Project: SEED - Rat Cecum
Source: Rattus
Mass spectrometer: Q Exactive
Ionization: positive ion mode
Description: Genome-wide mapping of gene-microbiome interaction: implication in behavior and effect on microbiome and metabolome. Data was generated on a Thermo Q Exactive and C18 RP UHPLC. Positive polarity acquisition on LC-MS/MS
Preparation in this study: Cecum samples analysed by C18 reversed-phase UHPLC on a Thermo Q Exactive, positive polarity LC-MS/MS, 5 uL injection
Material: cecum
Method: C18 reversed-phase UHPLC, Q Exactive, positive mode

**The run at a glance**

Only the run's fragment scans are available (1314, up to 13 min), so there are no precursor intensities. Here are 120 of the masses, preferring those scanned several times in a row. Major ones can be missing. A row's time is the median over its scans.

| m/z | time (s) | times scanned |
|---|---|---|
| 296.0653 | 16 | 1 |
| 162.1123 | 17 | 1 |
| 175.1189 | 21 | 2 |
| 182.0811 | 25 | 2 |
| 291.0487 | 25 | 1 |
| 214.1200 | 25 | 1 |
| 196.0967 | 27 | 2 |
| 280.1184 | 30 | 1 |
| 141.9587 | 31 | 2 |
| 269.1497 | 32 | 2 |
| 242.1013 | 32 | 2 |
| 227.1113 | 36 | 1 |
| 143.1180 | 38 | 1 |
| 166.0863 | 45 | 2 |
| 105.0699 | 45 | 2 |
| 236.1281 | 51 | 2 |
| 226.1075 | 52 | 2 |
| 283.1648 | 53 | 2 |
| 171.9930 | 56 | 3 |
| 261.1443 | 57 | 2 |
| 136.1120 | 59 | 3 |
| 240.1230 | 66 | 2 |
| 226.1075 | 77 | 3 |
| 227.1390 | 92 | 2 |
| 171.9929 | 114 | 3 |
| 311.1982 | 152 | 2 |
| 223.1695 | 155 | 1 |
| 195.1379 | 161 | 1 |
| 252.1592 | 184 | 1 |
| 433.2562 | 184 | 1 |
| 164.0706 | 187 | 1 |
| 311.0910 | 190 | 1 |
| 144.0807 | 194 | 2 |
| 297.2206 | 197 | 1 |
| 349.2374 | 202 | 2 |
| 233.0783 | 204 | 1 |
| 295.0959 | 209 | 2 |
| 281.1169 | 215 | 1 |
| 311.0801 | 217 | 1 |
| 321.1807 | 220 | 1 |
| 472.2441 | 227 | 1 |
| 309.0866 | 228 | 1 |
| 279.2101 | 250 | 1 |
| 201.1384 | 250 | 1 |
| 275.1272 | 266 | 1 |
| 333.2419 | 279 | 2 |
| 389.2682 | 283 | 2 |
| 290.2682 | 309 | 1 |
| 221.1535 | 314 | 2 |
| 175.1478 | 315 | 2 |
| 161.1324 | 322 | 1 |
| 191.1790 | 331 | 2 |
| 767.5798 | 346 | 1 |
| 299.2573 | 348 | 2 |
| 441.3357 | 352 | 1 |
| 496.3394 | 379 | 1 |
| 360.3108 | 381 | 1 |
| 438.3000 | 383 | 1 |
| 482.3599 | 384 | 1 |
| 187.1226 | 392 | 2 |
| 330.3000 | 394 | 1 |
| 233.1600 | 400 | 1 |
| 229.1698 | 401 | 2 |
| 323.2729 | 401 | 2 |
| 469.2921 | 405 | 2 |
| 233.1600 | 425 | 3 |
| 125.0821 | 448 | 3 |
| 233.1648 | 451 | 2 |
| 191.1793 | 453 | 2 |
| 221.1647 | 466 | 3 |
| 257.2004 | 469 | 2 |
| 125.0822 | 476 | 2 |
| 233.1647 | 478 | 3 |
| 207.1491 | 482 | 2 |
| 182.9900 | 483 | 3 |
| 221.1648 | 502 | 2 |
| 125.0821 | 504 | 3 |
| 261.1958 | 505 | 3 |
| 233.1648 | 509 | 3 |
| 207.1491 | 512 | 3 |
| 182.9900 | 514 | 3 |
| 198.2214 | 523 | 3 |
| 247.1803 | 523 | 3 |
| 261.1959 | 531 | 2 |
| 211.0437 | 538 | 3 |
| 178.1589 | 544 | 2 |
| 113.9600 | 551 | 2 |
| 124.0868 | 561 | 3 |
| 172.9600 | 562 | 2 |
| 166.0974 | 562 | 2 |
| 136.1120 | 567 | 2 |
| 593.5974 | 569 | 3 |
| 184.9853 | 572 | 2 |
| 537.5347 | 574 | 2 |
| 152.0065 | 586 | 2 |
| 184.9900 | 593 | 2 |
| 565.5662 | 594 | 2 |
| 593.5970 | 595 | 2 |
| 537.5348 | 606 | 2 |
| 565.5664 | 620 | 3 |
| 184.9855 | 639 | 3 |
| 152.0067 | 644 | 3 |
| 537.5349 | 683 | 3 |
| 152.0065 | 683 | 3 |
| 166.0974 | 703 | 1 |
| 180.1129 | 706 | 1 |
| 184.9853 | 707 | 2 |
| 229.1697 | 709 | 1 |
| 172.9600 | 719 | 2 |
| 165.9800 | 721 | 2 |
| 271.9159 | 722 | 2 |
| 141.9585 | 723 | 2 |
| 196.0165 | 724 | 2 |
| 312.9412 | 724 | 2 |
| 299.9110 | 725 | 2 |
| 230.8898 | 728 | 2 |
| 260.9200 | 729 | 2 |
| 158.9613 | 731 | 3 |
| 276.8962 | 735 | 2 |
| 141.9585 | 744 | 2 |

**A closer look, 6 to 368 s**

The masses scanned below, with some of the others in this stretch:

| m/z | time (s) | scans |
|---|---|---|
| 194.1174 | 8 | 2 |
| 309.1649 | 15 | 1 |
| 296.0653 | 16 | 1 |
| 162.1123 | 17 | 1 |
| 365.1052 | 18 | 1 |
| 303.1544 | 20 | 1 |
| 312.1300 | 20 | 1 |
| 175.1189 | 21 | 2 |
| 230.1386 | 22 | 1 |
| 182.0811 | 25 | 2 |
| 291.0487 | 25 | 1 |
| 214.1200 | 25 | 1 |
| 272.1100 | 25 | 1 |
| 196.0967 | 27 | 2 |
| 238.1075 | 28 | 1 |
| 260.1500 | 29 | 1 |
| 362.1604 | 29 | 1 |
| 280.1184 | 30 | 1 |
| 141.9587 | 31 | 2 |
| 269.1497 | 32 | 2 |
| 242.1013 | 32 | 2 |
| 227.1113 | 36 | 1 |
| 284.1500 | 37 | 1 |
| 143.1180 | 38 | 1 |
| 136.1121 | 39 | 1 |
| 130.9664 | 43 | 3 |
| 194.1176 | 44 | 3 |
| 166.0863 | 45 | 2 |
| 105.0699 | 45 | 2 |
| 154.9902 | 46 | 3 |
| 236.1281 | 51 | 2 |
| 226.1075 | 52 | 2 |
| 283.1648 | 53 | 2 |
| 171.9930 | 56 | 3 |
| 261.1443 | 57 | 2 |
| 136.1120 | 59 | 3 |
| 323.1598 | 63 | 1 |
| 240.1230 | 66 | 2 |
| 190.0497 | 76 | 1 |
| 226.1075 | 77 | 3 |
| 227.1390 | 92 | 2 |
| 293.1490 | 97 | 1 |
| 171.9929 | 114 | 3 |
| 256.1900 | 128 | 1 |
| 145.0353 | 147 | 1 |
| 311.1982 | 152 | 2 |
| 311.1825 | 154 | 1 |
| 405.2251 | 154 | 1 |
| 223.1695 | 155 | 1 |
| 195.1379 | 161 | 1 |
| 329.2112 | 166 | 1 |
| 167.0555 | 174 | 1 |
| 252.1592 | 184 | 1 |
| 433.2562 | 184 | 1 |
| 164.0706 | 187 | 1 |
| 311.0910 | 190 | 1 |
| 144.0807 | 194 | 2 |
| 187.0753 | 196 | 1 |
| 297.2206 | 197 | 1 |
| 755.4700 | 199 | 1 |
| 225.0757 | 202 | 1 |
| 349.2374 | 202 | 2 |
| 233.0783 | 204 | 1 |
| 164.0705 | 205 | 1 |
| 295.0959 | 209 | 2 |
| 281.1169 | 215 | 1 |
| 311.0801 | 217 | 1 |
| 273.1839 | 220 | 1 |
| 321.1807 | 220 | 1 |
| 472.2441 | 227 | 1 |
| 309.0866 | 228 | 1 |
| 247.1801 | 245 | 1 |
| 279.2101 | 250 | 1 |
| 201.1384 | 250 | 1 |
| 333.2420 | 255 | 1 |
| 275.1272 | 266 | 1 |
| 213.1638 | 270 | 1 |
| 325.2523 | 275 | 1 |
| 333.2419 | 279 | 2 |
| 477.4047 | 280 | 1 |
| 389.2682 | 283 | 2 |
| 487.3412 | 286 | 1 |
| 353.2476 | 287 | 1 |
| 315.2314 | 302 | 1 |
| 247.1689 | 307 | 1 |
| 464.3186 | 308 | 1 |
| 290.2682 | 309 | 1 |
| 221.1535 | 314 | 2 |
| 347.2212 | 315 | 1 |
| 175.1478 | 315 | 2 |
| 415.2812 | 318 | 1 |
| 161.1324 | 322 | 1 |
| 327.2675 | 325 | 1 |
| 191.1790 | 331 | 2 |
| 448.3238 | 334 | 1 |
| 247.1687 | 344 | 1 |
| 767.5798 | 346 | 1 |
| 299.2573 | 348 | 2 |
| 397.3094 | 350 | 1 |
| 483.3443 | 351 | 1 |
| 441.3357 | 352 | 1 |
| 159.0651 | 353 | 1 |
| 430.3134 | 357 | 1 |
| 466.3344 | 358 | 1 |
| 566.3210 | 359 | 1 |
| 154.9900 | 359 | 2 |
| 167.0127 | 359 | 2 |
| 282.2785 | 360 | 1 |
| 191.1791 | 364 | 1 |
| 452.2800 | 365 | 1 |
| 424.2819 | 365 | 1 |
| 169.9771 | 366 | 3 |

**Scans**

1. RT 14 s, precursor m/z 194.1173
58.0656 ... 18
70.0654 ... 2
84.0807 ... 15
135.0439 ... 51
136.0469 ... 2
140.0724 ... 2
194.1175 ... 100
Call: Likely formula C11H15NO2 ([M+H]+, ion C11H16NO2+). (p = 0.80).
Candidates for C11H15NO2 [M+H]+, with the chance of each: 3,4-Methylenedioxy-N-methylamphetamine (MDMA), CNC(C)Cc1ccc2c(c1)OCO2 (0.17); N-methyl-2-(2-methyl-1,3-benzodioxol-2-yl)ethanamine, CNCCC1(C)Oc2ccccc2O1 (0.04); other (0.79)
Peaks: 58.0656 C3H8N+ (C8H8O2 lost); 70.0654 C4H8N+ (C7H8O2 lost); 84.0807 C5H10N+ (C6H6O2 lost); 135.0439 C8H7O2+ (C3H9N lost); 194.1175 precursor

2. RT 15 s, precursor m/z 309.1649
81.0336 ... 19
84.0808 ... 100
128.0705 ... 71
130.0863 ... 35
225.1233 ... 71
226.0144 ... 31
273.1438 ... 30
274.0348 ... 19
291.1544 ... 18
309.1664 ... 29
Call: Likely formula C12H24N2O7 ([M+H]+, ion C12H25N2O7+). (p = 0.92).
Candidates for C12H24N2O7 [M+H]+, with the chance of each: fructosyl-lysine, NC(CCCCNCC(=O)C(O)C(O)C(O)CO)C(=O)O (0.34); NC(CCCCNCC1(O)OCC(O)C(O)C1O)C(=O)O (0.08); NCCCCC(NCC(=O)C(O)C(O)C(O)CO)C(=O)O (0.05); e-Fructoselysine, NC(CCCCNCC1(O)OC(CO)C(O)C1O)C(=O)O (0.05); NCCCCC(NCC1(O)OC(CO)C(O)C1O)C(=O)O (0.04); other (0.44)
Peaks: 81.0336 C5H5O+; 84.0808 C5H10N+; 128.0705 C6H10NO2+ (C6H15NO5 lost); 130.0863 C6H12NO2+ (C6H13NO5 lost); 225.1233 C11H17N2O3+; 273.1438 C12H21N2O5+ (2 H2O lost); 291.1544 C12H23N2O6+ (H2O lost); 309.1664 precursor

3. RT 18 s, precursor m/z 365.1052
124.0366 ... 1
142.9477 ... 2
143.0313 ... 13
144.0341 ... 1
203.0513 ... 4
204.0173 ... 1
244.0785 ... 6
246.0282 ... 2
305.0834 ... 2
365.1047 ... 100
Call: Likely formula C12H22O11 ([M+Na]+, ion C12H22NaO11+). (p = 0.95).
Candidates for C12H22O11 [M+Na]+, with the chance of each: Kojibiose, O=CC(OC1OC(CO)C(O)C(O)C1O)C(O)C(O)C(O)CO (0.19); O=CC(OC(C=O)C(O)C(O)C(O)CO)C(O)C(O)C(O)CO (0.07); other (0.74)
Peaks: 143.0313 C4H8NaO4+; 305.0834 C10H18NaO9+ (C2H4O2 lost); 365.1047 precursor

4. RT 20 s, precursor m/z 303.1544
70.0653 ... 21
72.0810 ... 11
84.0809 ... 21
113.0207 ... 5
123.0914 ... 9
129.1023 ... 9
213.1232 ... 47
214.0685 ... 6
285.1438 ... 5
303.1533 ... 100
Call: Ion formula C13H23N2O6+; adduct and structure open. Another ion of the same compound would help confirm this. (p = 0.94).
Peaks: 70.0653 C4H8N+; 72.0810 C4H10N+; 84.0809 C5H10N+; 123.0914 C7H11N2+ (C6H12O6 lost); 129.1023 C6H13N2O+ (C7H10O5 lost); 213.1232 C10H17N2O3+ (C3H6O3 lost); 285.1438 C13H21N2O5+ (H2O lost); 303.1533 precursor

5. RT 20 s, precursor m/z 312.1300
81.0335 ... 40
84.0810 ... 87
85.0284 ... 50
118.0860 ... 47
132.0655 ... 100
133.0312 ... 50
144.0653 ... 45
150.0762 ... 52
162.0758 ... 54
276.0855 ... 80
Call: Tentative composition C11H22NO9+. This scan alone may not settle the call. (p = 0.69).
Peaks: 81.0335 C5H5O+; 84.0810 C5H10N+; 85.0284 C4H5O2+; 118.0860 C5H12NO2+ (C6H10O7 lost); 132.0655 C5H10NO3+ (C6H12O6 lost); 144.0653 C6H10NO3+ (C5H12O6 lost); 150.0762 C5H12NO4+ (C6H10O5 lost); 162.0758 C6H12NO4+ (C5H10O5 lost)

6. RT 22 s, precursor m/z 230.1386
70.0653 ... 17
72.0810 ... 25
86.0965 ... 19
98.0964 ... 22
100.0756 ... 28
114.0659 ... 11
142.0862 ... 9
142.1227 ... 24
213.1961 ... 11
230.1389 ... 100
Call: Ion formula C11H20NO4+; adduct and structure open. (p = 0.93).
Peaks: 70.0653 C4H8N+ (C7H12O4 lost); 72.0810 C4H10N+ (C7H10O4 lost); 86.0965 C5H12N+ (C6H8O4 lost); 98.0964 C6H12N+ (C5H8O4 lost); 100.0756 C5H10NO+ (C6H10O3 lost); 142.0862 C7H12NO2+ (C4H8O2 lost); 142.1227 C8H16NO+ (C3H4O3 lost); 230.1389 precursor

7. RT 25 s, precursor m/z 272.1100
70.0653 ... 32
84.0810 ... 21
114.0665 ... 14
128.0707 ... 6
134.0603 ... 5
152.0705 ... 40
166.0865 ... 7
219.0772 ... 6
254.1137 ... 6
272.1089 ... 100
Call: Ion formula C10H19NNaO6+; adduct and structure open. Another ion of the same compound would help confirm this. (p = 0.96).
Peaks: 70.0653 C4H8N+; 84.0810 C5H10N+ (C5H9NaO6 lost); 128.0707 C6H10NO2+ (C4H9NaO4 lost); 134.0603 C8H8NO+; 152.0705 C8H10NO2+; 166.0865 C9H12NO2+; 272.1089 precursor

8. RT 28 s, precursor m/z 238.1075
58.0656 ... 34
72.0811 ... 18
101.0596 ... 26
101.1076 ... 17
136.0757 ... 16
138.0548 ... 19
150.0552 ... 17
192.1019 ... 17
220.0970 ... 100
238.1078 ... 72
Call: Likely formula C12H15NO4 ([M+H]+, ion C12H16NO4+). (p = 0.90).
Candidates for C12H15NO4 [M+H]+, with the chance of each: 4-(4-carboxybutylamino)benzoic acid, O=C(O)CCCCNc1ccc(C(=O)O)cc1 (0.15); other (0.85)
Peaks: 58.0656 C3H8N+ (C9H8O4 lost); 72.0811 C4H10N+ (C8H6O4 lost); 101.0596 C5H9O2+ (C7H7NO2 lost); 136.0757 C8H10NO+ (C4H6O3 lost); 138.0548 C7H8NO2+ (C5H8O2 lost); 150.0552 C8H8NO2+ (C4H8O2 lost); 192.1019 C11H14NO2+ (CH2O2 lost); 220.0970 C12H14NO3+ (H2O lost); 238.1078 precursor

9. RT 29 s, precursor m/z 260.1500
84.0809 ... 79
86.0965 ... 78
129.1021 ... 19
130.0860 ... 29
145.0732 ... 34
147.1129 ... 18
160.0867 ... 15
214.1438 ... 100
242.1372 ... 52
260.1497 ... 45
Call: Ion formula C12H22NO5+; adduct and structure open. (p = 0.98). Likely class: Carboxylic acids and derivatives.
Peaks: 84.0809 C5H10N+ (C7H12O5 lost); 86.0965 C5H12N+ (C7H10O5 lost); 130.0860 C6H12NO2+ (C6H10O3 lost); 214.1438 C11H20NO3+ (CH2O2 lost); 260.1497 precursor

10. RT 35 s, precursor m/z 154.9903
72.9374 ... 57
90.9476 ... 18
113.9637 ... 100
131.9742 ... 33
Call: Reads as inorganic or metal-containing ion. (p = 0.80)

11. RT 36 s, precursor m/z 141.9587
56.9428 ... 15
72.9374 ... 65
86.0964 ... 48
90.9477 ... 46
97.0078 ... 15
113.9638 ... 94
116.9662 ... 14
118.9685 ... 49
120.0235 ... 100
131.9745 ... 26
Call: Reads as inorganic or metal-containing ion. (p = 0.80)

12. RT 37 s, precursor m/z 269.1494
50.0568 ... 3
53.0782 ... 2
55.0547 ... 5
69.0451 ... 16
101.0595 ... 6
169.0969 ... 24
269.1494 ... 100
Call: Tentative composition C13H21N2O4+. (p = 0.69).
Candidates for C13H21N2O4 [M]+, with the chance of each: O=C(O)CCCCn1cc[n+](CCCCC(=O)O)c1 (in silico) (0.17); other (0.83)
Peaks: 55.0547 C4H7+; 69.0451 C3H5N2+; 101.0595 C5H9O2+ (C8H12N2O2 lost); 169.0969 C8H13N2O2+ (C5H8O2 lost); 269.1494 precursor

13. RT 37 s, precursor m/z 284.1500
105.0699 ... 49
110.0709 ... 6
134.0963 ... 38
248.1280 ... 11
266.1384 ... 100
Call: Likely formula C14H21NO5 ([M+H]+, ion C14H22NO5+). (p = 0.98).
Candidates for C14H21NO5 [M+H]+, with the chance of each: 3,4,5,6-tetrahydroxy-2-(2-phenylethylamino)hexanal, O=CC(NCCc1ccccc1)C(O)C(O)C(O)CO (0.14); OCC1OC(O)(CNCCc2ccccc2)C(O)C1O (in silico) (0.05); OC1COC(O)(CNCCc2ccccc2)C(O)C1O (in silico) (0.05); OCC1(O)OC(CNCCc2ccccc2)C(O)C1O (0.03); other (0.73)
Peaks: 105.0699 C8H9+ (C6H13NO5 lost); 134.0963 C9H12N+ (C5H10O5 lost); 248.1280 C14H18NO3+ (2 H2O lost); 266.1384 C14H20NO4+ (H2O lost)

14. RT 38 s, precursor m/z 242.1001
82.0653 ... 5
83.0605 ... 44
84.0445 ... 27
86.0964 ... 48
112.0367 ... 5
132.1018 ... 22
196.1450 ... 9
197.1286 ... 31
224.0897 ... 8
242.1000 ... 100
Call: [M+Na]+ of C9H17NO5; best candidate, uncertain: pantothenic acid, CC(C)(CO)C(O)C(=O)NCCC(=O)O. (p = 0.70).
Candidates for C9H17NO5 [M+Na]+, with the chance of each: pantothenic acid, CC(C)(CO)C(O)C(=O)NCCC(=O)O (0.70); other (0.30)
Peaks: 82.0653 C5H8N+ (C4H9NaO5 lost); 84.0445 C4H6NO+ (C5H11NaO4 lost); 86.0964 C5H12N+ (C4H5NaO5 lost); 112.0367 C3H7NNaO2+ (C6H10O3 lost); 132.1018 C6H14NO2+ (C3H3NaO3 lost); 224.0897 C9H15NNaO4+ (H2O lost); 242.1000 precursor

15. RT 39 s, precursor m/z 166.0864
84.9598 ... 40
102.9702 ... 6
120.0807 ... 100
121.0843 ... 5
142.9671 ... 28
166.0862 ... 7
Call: [M+H]+ of C9H11NO2, probably Phenylalanine, NC(Cc1ccccc1)C(=O)O. (p = 0.85). Likely class: Carboxylic acids and derivatives.
Candidates for C9H11NO2 [M+H]+, with the chance of each: Phenylalanine, NC(Cc1ccccc1)C(=O)O (0.85); other (0.15)
Peaks: 120.0807 C8H10N+ phenylalanine immonium; 166.0862 precursor

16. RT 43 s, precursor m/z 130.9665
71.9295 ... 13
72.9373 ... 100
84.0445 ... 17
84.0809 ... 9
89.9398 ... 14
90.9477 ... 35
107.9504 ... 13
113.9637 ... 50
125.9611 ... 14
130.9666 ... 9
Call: Reads as inorganic or metal-containing ion. (p = 0.80)

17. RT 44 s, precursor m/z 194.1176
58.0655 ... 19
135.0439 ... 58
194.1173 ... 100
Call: [M]+ of C11H16NO2; best candidate, uncertain: (4-carboxyphenyl)methyl-trimethylazanium, C[N+](C)(C)Cc1ccc(C(=O)O)cc1. (p = 0.58).
Candidates for C11H16NO2 [M]+, with the chance of each: (4-carboxyphenyl)methyl-trimethylazanium, C[N+](C)(C)Cc1ccc(C(=O)O)cc1 (0.58); (3-carboxyphenyl)methyl-trimethylazanium, C[N+](C)(C)Cc1cccc(C(=O)O)c1 (0.06); other (0.36)
Peaks: 58.0655 C3H8N+ (C8H8O2 lost); 135.0439 C8H7O2+ (C3H9N lost); 194.1173 precursor

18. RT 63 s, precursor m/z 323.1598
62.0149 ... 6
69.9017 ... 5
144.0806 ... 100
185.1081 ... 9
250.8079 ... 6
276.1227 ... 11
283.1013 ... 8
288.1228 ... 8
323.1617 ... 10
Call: Likely formula C16H22N2O5 ([M+H]+, ion C16H23N2O5+). (p = 0.93).
Candidates for C16H22N2O5 [M+H]+, with the chance of each: OCC1OC(O)C(NCCc2c[nH]c3ccccc23)C(O)C1O (in silico) (0.07); NCCc1cn(C2OC(CO)C(O)C(O)C2O)c2ccccc12 (0.06); OCC1OC(NCCc2c[nH]c3ccccc23)C(O)C(O)C1O (in silico) (0.03); other (0.84)
Peaks: 144.0806 C10H10N+ (C6H13NO5 lost); 185.1081 C12H13N2+ (C4H10O5 lost); 276.1227 C15H18NO4+ (CH5NO lost); 288.1228 C16H18NO4+ (H2O + NH3 lost); 323.1617 precursor

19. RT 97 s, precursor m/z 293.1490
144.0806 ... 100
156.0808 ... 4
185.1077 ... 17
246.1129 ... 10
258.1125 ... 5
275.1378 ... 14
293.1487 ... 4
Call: Likely formula C15H20N2O4 ([M+H]+, ion C15H21N2O4+). (p = 0.81).
Candidates for C15H20N2O4 [M+H]+, with the chance of each: 2-[2-(1H-indol-3-yl)ethylamino]oxane-3,4,5-triol, OC1COC(NCCc2c[nH]c3ccccc23)C(O)C1O (0.08); OCC(O)C(O)C(O)C1NCCc2c1[nH]c1ccccc21 (in silico) (0.08); other (0.84)
Peaks: 144.0806 C10H10N+ (C5H11NO4 lost); 156.0808 C11H10N+ (C4H11NO4 lost); 185.1077 C12H13N2+ (C3H8O4 lost); 246.1129 C14H16NO3+ (CH5NO lost); 258.1125 C15H16NO3+ (H2O + NH3 lost); 275.1378 C15H19N2O3+ (H2O lost); 293.1487 precursor

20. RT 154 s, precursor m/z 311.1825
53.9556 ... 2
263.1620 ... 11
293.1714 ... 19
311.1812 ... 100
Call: Ion formula C15H28NaO5+; adduct and structure open. (p = 0.96).
Peaks: 263.1620 C14H24NaO3+ (CH4O2 lost); 293.1714 C15H26NaO4+ (H2O lost); 311.1812 precursor

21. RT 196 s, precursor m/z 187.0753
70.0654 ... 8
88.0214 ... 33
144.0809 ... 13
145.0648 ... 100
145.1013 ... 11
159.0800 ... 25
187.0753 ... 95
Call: Ion formula C12H11O2+; adduct and structure open. (p = 0.99).
Peaks: 145.0648 C10H9O+ (C2H2O lost); 159.0800 C11H11O+ (CO lost); 187.0753 precursor

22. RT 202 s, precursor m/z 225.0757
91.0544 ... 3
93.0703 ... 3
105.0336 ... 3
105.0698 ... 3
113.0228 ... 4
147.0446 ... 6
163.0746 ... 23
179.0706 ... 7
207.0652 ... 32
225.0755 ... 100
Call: Likely formula C11H12O5 ([M+H]+, ion C11H13O5+). (p = 0.95).
Candidates for C11H12O5 [M+H]+, with the chance of each: Multiforisin A, CC=Cc1oc(=O)c(CO)c(OC)c1C=O (0.27); Erinaceolactone F, COc1cc2c(c(O)c1CCO)COC2=O (0.13); other (0.60)
Peaks: 91.0544 C7H7+ (C4H6O5 lost); 93.0703 C7H9+ (C4H4O5 lost); 105.0336 C7H5O+ (C4H8O4 lost); 105.0698 C8H9+ (C3H4O5 lost); 113.0228 C5H5O3+ (C6H8O2 lost); 147.0446 C9H7O2+ (C2H6O3 lost); 163.0746 C10H11O2+ (CH2O3 lost); 179.0706 C10H11O3+ (CH2O2 lost); 207.0652 C11H11O4+ (H2O lost); 225.0755 precursor

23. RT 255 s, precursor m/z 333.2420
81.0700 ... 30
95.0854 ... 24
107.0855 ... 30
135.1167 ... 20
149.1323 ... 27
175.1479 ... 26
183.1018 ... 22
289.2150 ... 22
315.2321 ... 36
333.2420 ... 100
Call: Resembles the [M+H-H2O]+ spectrum of Deoxycholic acid (CC(CCC(=O)O)C1CCC2C3CCC4CC(O)CCC4(C)C3CC(O)C12C, m/z 375.2894); the precursor differs by -C3H6. That gives C21H33O3+. The link is tentative.
Peaks: 81.0700 C6H9+; 95.0854 C7H11+; 107.0855 C8H11+; 135.1167 C10H15+ (C11H18O3 lost); 149.1323 C11H17+ (C10H16O3 lost); 175.1479 C13H19+ (C8H14O3 lost); 315.2321 C21H31O2+ (H2O lost); 333.2420 precursor

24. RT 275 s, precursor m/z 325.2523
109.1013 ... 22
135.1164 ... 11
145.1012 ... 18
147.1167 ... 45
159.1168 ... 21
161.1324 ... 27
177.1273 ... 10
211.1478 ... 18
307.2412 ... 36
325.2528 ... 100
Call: Ion formula C23H33O+; adduct and structure open. (p = 0.98).
Candidates, with the chance of each: CC12CCC(O)CC1=CCC1C2CCC2(C)C1CC1CCCC(=O)C12 as [M+H-H2O]+ (0.06); CC12CCC(O)CC1CCC1C2CCC23CC4CC4C(=O)C2CCC13 as [M+H-H2O]+ (0.05); CC12CCC3C(C(=O)CC4CC(O)CCC43C)C1CCC2CCCC=O as [M+H-2H2O]+ (0.03); other (0.86)
Peaks: 109.1013 C8H13+; 135.1164 C10H15+ (C13H18O lost); 145.1012 C11H13+ (C12H20O lost); 147.1167 C11H15+ (C12H18O lost); 159.1168 C12H15+ (C11H18O lost); 161.1324 C12H17+ (C11H16O lost); 177.1273 C12H17O+ (C11H16 lost); 211.1478 C16H19+ (C7H14O lost); 307.2412 C23H31+ (H2O lost); 325.2528 precursor

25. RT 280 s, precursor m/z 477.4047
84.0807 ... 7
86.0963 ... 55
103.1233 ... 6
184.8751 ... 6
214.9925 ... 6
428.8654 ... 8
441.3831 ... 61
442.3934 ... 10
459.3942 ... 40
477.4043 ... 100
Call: Likely formula C29H52N2O3 ([M+H]+, ion C29H53N2O3+). (p = 0.90). Likely class: Steroids and steroid derivatives.
Candidates for C29H52N2O3 [M+H]+, with the chance of each: CC(CCC(=O)NCCCCCN)C1CCC2C3CC(O)C4CC(O)CCC4(C)C3CCC12C (in silico) (0.10); CC(CCC(=O)NCCCN(C)C)C1CCC2C3CCC4CC(O)CCC4(C)C3CC(O)C12C (0.05); other (0.85)
Peaks: 84.0807 C5H10N+; 86.0963 C5H12N+; 103.1233 C5H15N2+; 441.3831 C29H49N2O+ (2 H2O lost); 459.3942 C29H51N2O2+ (H2O lost); 477.4043 precursor

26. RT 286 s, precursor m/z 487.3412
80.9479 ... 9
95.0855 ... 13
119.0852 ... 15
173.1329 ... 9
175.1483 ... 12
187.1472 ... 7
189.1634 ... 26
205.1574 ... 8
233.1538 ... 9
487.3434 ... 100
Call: Ion formula C30H47O5+; adduct and structure open. (p = 1.00). Likely class: Prenol lipids.
Peaks: 95.0855 C7H11+; 119.0852 C9H11+; 173.1329 C13H17+; 175.1483 C13H19+; 187.1472 C14H19+; 189.1634 C14H21+; 233.1538 C15H21O2+; 487.3434 precursor

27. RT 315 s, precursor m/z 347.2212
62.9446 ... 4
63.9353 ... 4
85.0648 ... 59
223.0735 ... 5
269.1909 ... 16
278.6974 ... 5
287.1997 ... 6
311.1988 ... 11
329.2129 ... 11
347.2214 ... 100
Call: Likely formula C21H30O4 ([M+H]+, ion C21H31O4+). This scan alone may not settle the call. (p = 0.86).
Peaks: 85.0648 C5H9O+; 269.1909 C19H25O+ (C2H6O3 lost); 287.1997 C19H27O2+ (C2H4O2 lost); 347.2214 precursor

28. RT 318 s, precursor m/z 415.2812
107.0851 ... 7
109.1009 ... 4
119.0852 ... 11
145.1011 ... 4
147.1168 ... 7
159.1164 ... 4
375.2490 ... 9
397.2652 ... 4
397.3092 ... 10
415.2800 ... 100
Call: Likely formula C24H40O4 ([M+Na]+, ion C24H40NaO4+). (p = 0.93).
Candidates for C24H40O4 [M+Na]+, with the chance of each: 3-keto Petromyzonol, CC(CCCO)C1CCC2C3C(O)CC4CC(=O)CCC4(C)C3CC(O)C12C (0.06); Deoxycholic acid, CC(CCC(=O)O)C1CCC2C3CCC4CC(O)CCC4(C)C3CC(O)C12C (0.05); CC(CCC(=O)O)C1CCC2C3CCC4CC(O)CCC4(C)C3C(O)CC12C (0.03); other (0.86)
Peaks: 107.0851 C8H11+; 109.1009 C8H13+; 119.0852 C9H11+; 145.1011 C11H13+; 147.1168 C11H15+; 159.1164 C12H15+; 375.2490 C21H36NaO4+ (C3H4 lost); 415.2800 precursor

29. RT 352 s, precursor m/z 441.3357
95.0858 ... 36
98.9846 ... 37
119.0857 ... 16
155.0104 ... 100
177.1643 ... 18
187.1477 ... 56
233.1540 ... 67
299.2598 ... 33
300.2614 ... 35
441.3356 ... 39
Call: Tentative composition C29H45O3+. (p = 0.69).
Peaks: 95.0858 C7H11+; 119.0857 C9H11+; 177.1643 C13H21+; 187.1477 C14H19+; 233.1540 C15H21O2+; 441.3356 precursor

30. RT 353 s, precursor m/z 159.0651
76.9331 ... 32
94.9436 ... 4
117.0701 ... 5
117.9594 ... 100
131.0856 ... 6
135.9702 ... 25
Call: Reads as inorganic or metal-containing ion. (p = 0.80)

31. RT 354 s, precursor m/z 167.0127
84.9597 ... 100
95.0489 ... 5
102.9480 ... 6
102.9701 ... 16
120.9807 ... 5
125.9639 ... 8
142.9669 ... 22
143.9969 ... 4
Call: Reads as inorganic or metal-containing ion. (p = 0.80)

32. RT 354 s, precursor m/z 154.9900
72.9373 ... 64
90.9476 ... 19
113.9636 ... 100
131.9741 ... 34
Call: Reads as inorganic or metal-containing ion. (p = 0.80)

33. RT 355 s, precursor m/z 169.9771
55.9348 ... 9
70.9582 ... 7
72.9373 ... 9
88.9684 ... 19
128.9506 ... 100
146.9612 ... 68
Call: Reads as inorganic or metal-containing ion. (p = 0.80)

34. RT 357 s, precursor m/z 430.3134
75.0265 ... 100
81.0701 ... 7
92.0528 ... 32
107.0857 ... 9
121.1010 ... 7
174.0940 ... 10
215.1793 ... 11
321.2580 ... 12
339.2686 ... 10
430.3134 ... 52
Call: Likely formula C27H47NO3S ([M+H-2H2O]+, ion C27H44NOS+). (p = 0.81).
Candidates for C27H47NO3S [M+H-2H2O]+, with the chance of each: CSCCNC(=O)CCC(C)C1CCC2C3C(O)CC4CC(O)CCC4(C)C3CCC12C (0.24); CSCCNC(=O)CCC(C)C1CCC2C3CC(O)C4CC(O)CCC4(C)C3CCC12C (in silico) (0.11); CSCCNC(=O)CCC(C)C1CCC2C3CCC4CC(O)CCC4(C)C3CC(O)C12C (0.04); other (0.61)
Peaks: 75.0265 C3H7S+; 81.0701 C6H9+; 92.0528 C3H10NS+; 107.0857 C8H11+; 121.1010 C9H13+; 174.0940 C8H16NOS+; 215.1793 C16H23+; 321.2580 C24H33+; 339.2686 C24H35O+ (C3H9NS lost); 430.3134 precursor

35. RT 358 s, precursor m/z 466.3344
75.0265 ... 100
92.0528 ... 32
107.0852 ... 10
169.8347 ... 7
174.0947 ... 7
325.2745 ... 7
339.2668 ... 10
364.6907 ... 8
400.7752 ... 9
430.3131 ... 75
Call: Elutes with scan 34, and the two masses fit one molecule, C27H47NO3S, as [M+H-2H2O]+ there and [M+H]+ here. [M+H]+ of C27H47NO3S; a weak lead is CSCCNC(=O)CCC(C)C1CCC2C3C(O)CC4CC(O)CCC4(C)C3CCC12C or something close to it. (p = 0.51). Likely class: Steroids and steroid derivatives.
Candidates for C27H47NO3S [M+H]+, with the chance of each: CSCCNC(=O)CCC(C)C1CCC2C3C(O)CC4CC(O)CCC4(C)C3CCC12C (0.20); CSCCNC(=O)CCC(C)C1CCC2C3CCC4CC(O)CCC4(C)C3CC(O)C12C (0.08); CSCCNC(=O)CCC(C)C1CCC2C3CC(O)C4CC(O)CCC4(C)C3CCC12C (in silico) (0.05); other (0.67)
Peaks: 75.0265 C3H7S+; 92.0528 C3H10NS+; 107.0852 C8H11+; 174.0947 C8H16NOS+; 325.2745 C20H37O3+ (C7H11NS lost); 339.2668 C24H35O+; 430.3131 C27H44NOS+ (2 H2O lost)

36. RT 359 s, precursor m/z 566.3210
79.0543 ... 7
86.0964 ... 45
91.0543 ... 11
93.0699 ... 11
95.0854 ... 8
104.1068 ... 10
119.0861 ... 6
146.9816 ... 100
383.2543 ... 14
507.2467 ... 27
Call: Likely formula C28H50NO7P ([M+Na]+, ion C28H50NNaO7P+). (p = 0.98). Likely class: Glycerophospholipids.
Peaks: 79.0543 C6H7+; 86.0964 C5H12N+; 91.0543 C7H7+; 93.0699 C7H9+; 95.0854 C7H11+; 104.1068 C5H14NO+; 119.0861 C9H11+; 146.9816 C2H5NaO4P+; 507.2467 C25H41NaO7P+ (C3H9N lost)

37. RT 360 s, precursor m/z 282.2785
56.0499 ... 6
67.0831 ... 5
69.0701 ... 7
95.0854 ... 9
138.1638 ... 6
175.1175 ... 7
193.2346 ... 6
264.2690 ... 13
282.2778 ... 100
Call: Ion formula C18H36NO+; adduct and structure open. (p = 0.97).
Candidates, with the chance of each: CC1CCC(CCCCCCCCCO)N2CCCC12 as [M+H]+ (0.09); 3-dehydro-sphinganine, CCCCCCCCCCCCCCCC(=O)C(N)CO as [M+H-H2O]+ (0.04); other (0.87)
Peaks: 56.0499 C3H6N+; 69.0701 C5H9+; 95.0854 C7H11+ (C11H25NO lost); 264.2690 C18H34N+ (H2O lost); 282.2778 precursor

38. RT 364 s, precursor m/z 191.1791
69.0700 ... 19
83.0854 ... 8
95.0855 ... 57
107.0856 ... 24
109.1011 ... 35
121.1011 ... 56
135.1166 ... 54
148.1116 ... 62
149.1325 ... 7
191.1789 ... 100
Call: Ion formula C14H23+; adduct and structure open. (p = 1.00).
Peaks: 69.0700 C5H9+ (C9H14 lost); 83.0854 C6H11+ (C8H12 lost); 95.0855 C7H11+ (C7H12 lost); 107.0856 C8H11+ (C6H12 lost); 109.1011 C8H13+ (C6H10 lost); 121.1011 C9H13+ (C5H10 lost); 135.1166 C10H15+ (C4H8 lost); 149.1325 C11H17+ (C3H6 lost); 191.1789 precursor

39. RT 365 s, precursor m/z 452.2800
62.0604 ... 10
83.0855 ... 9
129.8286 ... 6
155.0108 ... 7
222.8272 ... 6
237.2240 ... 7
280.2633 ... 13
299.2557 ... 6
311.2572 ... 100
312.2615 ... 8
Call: Small ions: 83.0855 C6H11+, 62.0604 C2H8NO+. Formula candidates: C28H38NO4+, score 0.37. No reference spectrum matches.

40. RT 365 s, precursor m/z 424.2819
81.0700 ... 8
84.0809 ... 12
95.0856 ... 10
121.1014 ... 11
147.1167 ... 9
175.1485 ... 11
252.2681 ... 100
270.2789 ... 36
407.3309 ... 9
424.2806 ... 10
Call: Likely formula C20H42NO6P ([M+H]+, ion C20H43NO6P+). (p = 0.83). Likely class: Glycerophospholipids.
Peaks: 81.0700 C6H9+; 84.0809 C5H10N+; 95.0856 C7H11+; 121.1014 C9H13+; 147.1167 C11H15+; 175.1485 C13H19+; 252.2681 C17H34N+ (C3H9O6P lost); 270.2789 C17H36NO+ (C3H7O5P lost); 424.2806 precursor

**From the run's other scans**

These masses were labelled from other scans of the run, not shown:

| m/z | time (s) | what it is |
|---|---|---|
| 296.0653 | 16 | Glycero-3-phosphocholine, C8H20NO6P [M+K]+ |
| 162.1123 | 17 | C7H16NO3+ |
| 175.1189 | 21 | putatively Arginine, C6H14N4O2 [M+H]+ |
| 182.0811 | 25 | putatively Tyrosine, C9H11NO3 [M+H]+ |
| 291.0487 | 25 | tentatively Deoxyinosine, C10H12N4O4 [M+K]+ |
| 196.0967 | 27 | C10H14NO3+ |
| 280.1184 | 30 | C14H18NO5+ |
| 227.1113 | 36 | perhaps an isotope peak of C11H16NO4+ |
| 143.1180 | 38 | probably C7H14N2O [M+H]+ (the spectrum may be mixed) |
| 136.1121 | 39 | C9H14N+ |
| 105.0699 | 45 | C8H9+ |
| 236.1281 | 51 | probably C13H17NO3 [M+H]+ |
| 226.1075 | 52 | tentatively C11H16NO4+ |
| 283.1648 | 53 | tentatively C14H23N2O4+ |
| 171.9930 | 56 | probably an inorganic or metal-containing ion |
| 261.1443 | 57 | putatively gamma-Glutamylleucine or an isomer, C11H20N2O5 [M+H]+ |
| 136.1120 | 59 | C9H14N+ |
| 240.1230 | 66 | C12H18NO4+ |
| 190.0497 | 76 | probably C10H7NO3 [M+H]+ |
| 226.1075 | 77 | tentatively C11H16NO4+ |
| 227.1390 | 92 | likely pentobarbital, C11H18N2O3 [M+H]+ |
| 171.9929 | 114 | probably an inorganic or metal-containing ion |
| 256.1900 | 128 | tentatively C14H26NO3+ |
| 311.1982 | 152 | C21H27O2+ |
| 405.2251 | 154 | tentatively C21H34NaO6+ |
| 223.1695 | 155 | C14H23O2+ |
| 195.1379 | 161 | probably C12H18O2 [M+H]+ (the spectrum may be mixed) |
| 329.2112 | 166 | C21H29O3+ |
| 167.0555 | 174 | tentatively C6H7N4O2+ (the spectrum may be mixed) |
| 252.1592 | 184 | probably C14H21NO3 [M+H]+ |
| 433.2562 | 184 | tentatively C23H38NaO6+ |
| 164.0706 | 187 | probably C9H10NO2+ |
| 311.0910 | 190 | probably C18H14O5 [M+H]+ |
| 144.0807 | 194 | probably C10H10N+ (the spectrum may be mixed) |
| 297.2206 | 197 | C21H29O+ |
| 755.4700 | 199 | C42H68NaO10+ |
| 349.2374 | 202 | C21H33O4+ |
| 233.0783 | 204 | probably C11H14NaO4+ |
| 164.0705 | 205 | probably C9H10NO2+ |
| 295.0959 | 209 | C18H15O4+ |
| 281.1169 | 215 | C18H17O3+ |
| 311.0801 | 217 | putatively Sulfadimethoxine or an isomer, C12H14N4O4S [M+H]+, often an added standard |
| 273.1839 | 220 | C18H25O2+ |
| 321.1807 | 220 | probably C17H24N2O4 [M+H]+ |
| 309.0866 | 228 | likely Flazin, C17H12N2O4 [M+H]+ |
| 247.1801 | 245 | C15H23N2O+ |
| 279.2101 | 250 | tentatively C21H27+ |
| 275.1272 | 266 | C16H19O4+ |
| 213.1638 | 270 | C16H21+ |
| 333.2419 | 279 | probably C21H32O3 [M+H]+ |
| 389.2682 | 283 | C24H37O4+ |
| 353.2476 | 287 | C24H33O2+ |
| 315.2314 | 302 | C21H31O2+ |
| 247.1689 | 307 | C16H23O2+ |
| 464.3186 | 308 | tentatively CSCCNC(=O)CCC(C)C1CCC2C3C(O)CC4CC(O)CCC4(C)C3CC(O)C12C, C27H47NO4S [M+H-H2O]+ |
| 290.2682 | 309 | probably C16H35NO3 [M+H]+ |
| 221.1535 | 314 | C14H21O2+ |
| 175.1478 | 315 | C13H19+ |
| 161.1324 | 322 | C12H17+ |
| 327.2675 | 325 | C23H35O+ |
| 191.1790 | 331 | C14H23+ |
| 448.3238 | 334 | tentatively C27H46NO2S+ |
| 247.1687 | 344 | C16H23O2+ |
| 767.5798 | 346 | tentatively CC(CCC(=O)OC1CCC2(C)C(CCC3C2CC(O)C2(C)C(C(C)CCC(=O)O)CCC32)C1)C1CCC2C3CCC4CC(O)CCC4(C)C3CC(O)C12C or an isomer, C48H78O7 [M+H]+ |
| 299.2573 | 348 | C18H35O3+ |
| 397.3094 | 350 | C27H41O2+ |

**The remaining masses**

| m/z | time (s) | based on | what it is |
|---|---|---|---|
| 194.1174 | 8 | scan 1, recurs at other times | probably C11H15NO2 [M+H]+ (perhaps background, or a peak's tail) |
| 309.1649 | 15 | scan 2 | probably C12H24N2O7 [M+H]+ |
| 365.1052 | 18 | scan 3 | probably C12H22O11 [M+Na]+ |
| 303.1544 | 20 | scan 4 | probably C13H23N2O6+ |
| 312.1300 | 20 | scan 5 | tentatively C11H22NO9+ |
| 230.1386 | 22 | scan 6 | C11H20NO4+ |
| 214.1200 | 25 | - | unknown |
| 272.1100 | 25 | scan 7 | probably C10H19NNaO6+ |
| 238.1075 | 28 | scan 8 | probably C12H15NO4 [M+H]+ |
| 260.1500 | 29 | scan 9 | C12H22NO5+ |
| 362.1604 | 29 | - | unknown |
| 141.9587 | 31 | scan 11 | probably an inorganic or metal-containing ion |
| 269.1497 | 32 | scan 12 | tentatively C13H21N2O4+ |
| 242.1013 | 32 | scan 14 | tentatively pantothenic acid, C9H17NO5 [M+Na]+ |
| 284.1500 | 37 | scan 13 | probably C14H21NO5 [M+H]+ |
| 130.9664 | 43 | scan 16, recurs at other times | probably an inorganic or metal-containing ion (perhaps background, or a peak's tail) |
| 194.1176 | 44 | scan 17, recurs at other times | tentatively (4-carboxyphenyl)methyl-trimethylazanium, C11H16NO2 [M]+, usually a lab contaminant (perhaps background, or a peak's tail) |
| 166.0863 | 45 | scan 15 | likely Phenylalanine, C9H11NO2 [M+H]+ |
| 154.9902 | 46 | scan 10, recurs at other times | probably an inorganic or metal-containing ion (perhaps background, or a peak's tail) |
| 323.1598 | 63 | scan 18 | probably C16H22N2O5 [M+H]+ |
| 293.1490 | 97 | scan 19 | probably C15H20N2O4 [M+H]+ |
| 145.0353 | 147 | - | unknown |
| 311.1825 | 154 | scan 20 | C15H28NaO5+ |
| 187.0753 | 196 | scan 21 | C12H11O2+ |
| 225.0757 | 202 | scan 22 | probably C11H12O5 [M+H]+ |
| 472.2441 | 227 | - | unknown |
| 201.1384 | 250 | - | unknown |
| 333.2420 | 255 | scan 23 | C21H33O3+ |
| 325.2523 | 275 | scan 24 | C23H33O+ |
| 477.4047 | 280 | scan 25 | probably C29H52N2O3 [M+H]+ |
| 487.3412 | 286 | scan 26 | C30H47O5+ |
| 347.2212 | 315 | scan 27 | probably C21H30O4 [M+H]+ |
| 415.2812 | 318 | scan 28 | probably C24H40O4 [M+Na]+ |
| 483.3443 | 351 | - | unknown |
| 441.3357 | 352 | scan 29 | tentatively C29H45O3+ |
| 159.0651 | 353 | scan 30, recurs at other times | probably an inorganic or metal-containing ion (perhaps background, or a peak's tail) |
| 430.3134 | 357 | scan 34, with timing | probably [M+H-2H2O]+ of the molecule that gives 466.3344 (C27H47NO3S) |
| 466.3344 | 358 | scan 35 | tentatively CSCCNC(=O)CCC(C)C1CCC2C3C(O)CC4CC(O)CCC4(C)C3CCC12C or an isomer, C27H47NO3S [M+H]+ |
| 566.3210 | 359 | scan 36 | probably C28H50NO7P [M+Na]+ |
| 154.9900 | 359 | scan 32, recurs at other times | probably an inorganic or metal-containing ion (perhaps background, or a peak's tail) |
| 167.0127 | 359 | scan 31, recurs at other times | probably an inorganic or metal-containing ion (perhaps background, or a peak's tail) |
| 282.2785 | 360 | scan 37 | C18H36NO+ |
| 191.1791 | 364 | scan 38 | C14H23+ |
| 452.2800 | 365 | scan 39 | unknown |
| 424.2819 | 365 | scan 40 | probably C20H42NO6P [M+H]+ |
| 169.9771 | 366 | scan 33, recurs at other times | probably an inorganic or metal-containing ion (perhaps background, or a peak's tail) |

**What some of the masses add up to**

- At 358 s, 2 masses probably come from one molecule, tentatively CSCCNC(=O)CCC(C)C1CCC2C3C(O)CC4CC(O)CCC4(C)C3CCC12C or an isomer (C27H47NO3S): 466.3344 [M+H]+ and 430.3134 [M+H-2H2O]+.